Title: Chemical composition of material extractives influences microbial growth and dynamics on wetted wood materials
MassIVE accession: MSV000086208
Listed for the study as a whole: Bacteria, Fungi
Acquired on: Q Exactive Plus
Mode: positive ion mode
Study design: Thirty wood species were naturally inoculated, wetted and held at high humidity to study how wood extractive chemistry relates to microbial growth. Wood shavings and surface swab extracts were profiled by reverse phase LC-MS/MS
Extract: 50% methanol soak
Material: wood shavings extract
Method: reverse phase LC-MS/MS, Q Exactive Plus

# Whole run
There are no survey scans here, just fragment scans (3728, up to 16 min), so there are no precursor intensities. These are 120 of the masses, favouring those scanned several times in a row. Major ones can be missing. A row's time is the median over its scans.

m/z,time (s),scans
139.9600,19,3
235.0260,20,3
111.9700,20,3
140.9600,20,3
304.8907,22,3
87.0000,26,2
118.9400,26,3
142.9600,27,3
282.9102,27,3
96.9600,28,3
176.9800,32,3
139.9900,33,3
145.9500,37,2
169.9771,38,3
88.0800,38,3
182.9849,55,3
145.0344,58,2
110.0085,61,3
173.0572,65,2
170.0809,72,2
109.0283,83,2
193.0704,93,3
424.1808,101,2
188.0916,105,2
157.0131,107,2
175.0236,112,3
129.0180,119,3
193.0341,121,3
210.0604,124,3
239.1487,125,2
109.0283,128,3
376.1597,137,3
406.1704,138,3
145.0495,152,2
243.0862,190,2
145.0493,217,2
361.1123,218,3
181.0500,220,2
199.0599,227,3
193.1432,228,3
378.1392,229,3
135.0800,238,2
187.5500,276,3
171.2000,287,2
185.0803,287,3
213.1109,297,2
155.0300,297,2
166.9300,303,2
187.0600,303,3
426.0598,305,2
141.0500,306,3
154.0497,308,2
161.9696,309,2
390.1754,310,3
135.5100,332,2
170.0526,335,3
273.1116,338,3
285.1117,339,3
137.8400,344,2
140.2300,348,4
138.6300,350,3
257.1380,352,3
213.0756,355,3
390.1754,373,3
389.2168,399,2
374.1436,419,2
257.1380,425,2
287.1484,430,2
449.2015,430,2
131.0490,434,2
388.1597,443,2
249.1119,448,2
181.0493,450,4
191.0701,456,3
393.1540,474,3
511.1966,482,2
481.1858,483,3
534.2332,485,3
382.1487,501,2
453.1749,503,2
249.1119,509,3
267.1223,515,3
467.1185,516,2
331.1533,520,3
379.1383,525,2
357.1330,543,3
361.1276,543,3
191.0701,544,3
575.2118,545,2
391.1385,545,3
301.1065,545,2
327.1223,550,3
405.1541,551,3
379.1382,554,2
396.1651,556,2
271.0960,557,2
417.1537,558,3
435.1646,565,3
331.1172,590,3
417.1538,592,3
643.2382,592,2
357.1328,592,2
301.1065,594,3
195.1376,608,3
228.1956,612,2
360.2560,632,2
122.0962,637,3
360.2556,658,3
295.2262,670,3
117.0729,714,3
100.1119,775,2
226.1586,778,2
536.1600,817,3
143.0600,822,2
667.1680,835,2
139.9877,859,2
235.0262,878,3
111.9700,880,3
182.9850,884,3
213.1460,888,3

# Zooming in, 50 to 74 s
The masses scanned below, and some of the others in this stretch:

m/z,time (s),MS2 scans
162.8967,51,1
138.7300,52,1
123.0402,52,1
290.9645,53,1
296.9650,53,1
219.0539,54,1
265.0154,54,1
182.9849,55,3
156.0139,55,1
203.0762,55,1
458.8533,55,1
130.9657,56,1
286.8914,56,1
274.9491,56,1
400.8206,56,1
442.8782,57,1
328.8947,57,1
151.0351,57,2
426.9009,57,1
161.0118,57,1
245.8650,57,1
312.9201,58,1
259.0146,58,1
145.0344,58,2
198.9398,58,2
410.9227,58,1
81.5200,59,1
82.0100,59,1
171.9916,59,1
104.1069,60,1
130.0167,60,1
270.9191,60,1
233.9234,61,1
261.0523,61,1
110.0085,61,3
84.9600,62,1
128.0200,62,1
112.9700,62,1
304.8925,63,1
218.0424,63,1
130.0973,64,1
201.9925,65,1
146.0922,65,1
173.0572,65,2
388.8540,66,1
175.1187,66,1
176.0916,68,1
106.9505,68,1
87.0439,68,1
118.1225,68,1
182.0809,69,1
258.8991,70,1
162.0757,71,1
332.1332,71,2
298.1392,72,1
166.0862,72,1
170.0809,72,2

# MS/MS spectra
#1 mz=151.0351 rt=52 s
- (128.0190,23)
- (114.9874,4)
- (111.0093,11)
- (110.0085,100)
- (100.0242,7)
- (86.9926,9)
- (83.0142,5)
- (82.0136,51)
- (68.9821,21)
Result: Tentative formulas, best first: C3H7N2O5+ 0.16. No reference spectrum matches.

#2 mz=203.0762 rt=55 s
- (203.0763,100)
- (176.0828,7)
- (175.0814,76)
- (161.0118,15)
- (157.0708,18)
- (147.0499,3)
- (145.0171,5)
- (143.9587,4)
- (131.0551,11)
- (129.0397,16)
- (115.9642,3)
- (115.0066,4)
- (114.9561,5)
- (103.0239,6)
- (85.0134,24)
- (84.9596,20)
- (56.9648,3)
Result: Precursor loses CO to 175.0814, CH2O2 to 157.0708. No confident formula. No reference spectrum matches.

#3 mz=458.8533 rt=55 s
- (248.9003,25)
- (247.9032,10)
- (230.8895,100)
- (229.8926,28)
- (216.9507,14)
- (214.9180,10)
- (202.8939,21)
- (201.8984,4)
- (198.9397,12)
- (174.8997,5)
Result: Reads as inorganic or metal-containing ion.

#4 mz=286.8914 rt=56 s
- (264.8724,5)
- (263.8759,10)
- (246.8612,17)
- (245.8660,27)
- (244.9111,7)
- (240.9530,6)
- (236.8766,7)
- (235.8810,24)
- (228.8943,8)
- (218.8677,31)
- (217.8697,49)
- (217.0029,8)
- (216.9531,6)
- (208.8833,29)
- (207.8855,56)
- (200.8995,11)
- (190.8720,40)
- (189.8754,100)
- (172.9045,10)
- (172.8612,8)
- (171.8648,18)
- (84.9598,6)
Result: Reads as inorganic or metal-containing ion.

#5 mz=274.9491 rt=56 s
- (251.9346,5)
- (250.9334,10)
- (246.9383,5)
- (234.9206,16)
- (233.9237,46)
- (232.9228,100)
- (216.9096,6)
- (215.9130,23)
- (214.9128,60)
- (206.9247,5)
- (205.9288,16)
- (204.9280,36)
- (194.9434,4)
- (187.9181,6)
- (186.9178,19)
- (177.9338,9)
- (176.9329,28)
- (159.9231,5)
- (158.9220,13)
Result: Reads as inorganic or metal-containing ion.

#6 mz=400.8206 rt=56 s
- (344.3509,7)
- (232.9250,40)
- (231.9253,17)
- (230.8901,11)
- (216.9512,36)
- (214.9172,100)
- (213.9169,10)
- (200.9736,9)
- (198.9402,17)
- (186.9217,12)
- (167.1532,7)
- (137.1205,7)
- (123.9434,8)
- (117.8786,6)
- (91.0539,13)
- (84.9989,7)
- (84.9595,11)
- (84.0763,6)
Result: Reads as inorganic or metal-containing ion.

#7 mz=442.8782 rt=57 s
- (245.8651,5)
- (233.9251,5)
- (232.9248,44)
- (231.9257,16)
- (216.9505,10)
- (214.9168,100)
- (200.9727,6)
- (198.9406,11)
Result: Reads as inorganic or metal-containing ion.

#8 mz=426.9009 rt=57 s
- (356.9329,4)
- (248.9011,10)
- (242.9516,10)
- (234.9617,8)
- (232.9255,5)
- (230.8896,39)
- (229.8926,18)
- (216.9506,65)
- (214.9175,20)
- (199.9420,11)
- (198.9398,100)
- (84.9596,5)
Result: Reads as inorganic or metal-containing ion.

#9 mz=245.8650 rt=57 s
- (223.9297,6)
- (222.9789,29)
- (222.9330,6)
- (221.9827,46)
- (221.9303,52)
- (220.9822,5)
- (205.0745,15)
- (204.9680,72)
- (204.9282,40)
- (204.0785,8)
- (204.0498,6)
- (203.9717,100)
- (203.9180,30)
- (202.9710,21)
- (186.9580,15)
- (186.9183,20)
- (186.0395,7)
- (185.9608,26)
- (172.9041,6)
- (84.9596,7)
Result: Reads as inorganic or metal-containing ion.

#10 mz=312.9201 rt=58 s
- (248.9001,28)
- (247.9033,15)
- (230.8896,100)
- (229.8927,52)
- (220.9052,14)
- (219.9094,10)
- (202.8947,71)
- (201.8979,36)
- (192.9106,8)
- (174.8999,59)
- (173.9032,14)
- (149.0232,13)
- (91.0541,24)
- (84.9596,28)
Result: Reads as inorganic or metal-containing ion.

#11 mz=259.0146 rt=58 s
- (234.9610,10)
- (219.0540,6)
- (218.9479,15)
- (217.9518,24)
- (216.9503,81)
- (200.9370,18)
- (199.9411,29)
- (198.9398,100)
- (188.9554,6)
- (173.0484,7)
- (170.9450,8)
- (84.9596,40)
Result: Reads as inorganic or metal-containing ion.

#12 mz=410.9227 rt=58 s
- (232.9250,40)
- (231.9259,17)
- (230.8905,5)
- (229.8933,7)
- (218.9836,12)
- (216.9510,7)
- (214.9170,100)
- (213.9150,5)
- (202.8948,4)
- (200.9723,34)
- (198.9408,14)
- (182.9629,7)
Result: Reads as inorganic or metal-containing ion.

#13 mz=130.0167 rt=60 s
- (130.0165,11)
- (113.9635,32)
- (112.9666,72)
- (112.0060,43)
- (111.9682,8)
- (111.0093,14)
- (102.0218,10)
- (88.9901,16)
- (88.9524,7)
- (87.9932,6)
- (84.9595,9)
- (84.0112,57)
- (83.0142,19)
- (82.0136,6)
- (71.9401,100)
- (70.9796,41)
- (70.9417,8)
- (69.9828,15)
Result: Precursor loses H2O to 112.0060, CO to 102.0218, CH2O2 to 84.0112. No confident formula. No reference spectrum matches.

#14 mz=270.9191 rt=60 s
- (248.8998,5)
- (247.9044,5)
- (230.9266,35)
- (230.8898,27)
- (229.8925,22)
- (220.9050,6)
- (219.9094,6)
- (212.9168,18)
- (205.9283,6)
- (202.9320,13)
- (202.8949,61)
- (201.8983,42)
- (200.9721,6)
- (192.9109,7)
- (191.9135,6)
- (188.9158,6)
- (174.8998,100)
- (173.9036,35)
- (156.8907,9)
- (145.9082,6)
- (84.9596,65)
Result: Reads as inorganic or metal-containing ion.

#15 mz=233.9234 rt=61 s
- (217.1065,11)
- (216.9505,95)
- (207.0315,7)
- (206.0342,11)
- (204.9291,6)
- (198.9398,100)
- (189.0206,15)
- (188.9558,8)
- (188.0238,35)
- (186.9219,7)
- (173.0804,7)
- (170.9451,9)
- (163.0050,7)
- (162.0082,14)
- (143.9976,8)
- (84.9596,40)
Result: Reads as inorganic or metal-containing ion.

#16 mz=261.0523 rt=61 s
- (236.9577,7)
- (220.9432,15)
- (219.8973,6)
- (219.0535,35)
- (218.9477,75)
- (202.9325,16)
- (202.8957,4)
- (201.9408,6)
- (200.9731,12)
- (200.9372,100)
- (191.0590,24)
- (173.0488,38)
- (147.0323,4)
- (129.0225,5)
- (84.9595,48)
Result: Reads as inorganic or metal-containing ion.

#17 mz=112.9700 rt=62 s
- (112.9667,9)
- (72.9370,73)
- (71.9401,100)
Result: Reads as inorganic or metal-containing ion. A better scan would help confirm this.

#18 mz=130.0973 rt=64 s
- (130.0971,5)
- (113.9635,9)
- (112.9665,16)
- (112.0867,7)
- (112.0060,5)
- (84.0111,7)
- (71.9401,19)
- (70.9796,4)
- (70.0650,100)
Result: Ion formula C5H12N3O+; adduct and structure open. Possibly formed in the source.
Peak formulas, by exact mass: 70.0650 C4H8N+ | 112.0867 C5H10N3+ | 130.0971 C5H12N3O+ precursor

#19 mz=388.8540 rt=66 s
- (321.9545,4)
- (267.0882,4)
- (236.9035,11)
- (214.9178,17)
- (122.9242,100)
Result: Reads as inorganic or metal-containing ion. A better scan would help confirm this.

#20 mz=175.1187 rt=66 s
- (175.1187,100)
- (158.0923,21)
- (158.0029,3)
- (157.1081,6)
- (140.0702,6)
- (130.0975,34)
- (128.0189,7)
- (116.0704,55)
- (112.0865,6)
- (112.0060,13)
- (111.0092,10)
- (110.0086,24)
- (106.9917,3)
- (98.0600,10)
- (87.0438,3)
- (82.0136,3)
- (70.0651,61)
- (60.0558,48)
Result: C6H14N4O2, [M+H]+: Arginine or an isomer (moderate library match). N=C(N)NCCCC(N)C(=O)O.
Peak formulas, by exact mass: 70.0651 C4H8N+ | 98.0600 C5H8NO+ | 112.0865 C5H10N3+ | 116.0704 C5H10NO2+ | 130.0975 C5H12N3O+ | 157.1081 C6H13N4O+ | 158.0923 C6H12N3O2+ | 175.1187 C6H15N4O2+ precursor

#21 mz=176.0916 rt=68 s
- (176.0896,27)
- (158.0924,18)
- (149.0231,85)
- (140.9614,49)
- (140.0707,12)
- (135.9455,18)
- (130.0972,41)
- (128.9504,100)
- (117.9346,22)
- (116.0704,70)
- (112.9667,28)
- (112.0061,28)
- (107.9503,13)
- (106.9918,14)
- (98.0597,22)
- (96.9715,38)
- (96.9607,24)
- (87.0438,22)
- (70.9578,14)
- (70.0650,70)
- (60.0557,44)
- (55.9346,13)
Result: C7H14NO4+; most likely C7H13NO4 as [M+H]+. No structure assigned. Some main peaks are unassigned, so the spectrum may be mixed.

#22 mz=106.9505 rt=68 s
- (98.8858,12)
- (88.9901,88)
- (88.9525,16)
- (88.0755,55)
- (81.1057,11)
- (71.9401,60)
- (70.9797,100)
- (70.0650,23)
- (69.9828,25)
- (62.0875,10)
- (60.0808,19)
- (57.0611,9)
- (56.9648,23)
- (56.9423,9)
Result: No confident formula. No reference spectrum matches.

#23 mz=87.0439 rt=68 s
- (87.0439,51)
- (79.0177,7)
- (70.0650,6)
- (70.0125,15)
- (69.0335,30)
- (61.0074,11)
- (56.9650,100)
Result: Best ion formula, uncertain: C4H7O2+. Some main peaks are unassigned, so the spectrum may be mixed.

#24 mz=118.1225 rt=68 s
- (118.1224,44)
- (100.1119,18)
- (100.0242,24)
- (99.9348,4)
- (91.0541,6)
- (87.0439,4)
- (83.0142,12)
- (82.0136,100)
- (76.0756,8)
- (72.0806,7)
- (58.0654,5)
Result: Ion formula C6H16NO+; adduct and structure open. Some main peaks are unassigned, so the spectrum may be mixed.

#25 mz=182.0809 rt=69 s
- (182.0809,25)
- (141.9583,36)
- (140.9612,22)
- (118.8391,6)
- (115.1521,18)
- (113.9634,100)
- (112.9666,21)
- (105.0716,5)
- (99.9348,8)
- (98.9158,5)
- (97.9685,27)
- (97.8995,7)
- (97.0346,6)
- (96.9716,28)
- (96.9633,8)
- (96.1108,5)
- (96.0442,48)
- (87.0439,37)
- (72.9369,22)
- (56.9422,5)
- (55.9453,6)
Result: Best ion formula, uncertain: C9H12NO3+. Another ion of the same compound would help confirm this. Some main peaks are unassigned, so the spectrum may be mixed.

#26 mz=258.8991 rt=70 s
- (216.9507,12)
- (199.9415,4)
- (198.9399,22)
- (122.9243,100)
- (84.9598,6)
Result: Reads as inorganic or metal-containing ion.

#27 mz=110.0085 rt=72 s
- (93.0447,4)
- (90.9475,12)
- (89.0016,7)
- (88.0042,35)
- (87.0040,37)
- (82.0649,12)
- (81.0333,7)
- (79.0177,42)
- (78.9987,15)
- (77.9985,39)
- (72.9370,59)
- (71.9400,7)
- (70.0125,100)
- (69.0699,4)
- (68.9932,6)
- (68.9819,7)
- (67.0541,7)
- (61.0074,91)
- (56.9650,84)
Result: No confident formula. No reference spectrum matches.

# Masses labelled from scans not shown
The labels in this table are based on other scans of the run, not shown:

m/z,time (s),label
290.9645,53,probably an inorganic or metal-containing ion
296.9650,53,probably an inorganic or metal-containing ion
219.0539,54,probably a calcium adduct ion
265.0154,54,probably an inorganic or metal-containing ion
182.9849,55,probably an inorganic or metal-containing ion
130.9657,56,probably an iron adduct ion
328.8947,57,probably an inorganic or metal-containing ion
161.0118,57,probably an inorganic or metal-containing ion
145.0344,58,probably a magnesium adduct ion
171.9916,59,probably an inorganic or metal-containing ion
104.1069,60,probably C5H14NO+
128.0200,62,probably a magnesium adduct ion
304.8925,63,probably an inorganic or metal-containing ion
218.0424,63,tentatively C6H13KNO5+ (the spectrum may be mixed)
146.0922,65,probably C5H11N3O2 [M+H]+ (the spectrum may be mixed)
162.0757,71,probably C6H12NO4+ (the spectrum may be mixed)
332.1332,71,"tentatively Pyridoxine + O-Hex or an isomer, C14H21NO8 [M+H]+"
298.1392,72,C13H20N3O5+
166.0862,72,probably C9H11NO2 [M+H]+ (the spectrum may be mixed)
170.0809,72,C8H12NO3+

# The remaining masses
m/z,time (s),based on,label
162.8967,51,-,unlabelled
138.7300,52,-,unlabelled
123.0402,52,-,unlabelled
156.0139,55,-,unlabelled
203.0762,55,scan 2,unlabelled
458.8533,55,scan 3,probably an inorganic or metal-containing ion
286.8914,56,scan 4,probably an inorganic or metal-containing ion
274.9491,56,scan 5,probably an inorganic or metal-containing ion
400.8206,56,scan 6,probably an inorganic or metal-containing ion
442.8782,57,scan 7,probably an inorganic or metal-containing ion
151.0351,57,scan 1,unlabelled
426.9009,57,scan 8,probably an inorganic or metal-containing ion
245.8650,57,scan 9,probably an inorganic or metal-containing ion
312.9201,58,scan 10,probably an inorganic or metal-containing ion
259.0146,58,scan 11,probably an inorganic or metal-containing ion
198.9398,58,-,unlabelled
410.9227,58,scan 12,probably an inorganic or metal-containing ion
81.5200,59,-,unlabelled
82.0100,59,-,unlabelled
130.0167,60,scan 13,unlabelled
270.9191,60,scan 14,probably an inorganic or metal-containing ion
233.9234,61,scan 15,probably an inorganic or metal-containing ion
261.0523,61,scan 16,probably an inorganic or metal-containing ion
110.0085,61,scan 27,unlabelled
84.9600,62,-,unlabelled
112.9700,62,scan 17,probably an inorganic or metal-containing ion
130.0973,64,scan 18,probably C5H12N3O+
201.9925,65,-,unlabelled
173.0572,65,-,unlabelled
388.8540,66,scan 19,probably an inorganic or metal-containing ion
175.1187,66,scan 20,"tentatively Arginine or an isomer, C6H14N4O2 [M+H]+"
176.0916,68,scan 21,probably C7H13NO4 [M+H]+ (the spectrum may be mixed)
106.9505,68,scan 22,unlabelled
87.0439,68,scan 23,tentatively C4H7O2+ (the spectrum may be mixed)
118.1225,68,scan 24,probably C6H16NO+ (the spectrum may be mixed)
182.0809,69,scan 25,tentatively C9H12NO3+ (the spectrum may be mixed)
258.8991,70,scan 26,probably an inorganic or metal-containing ion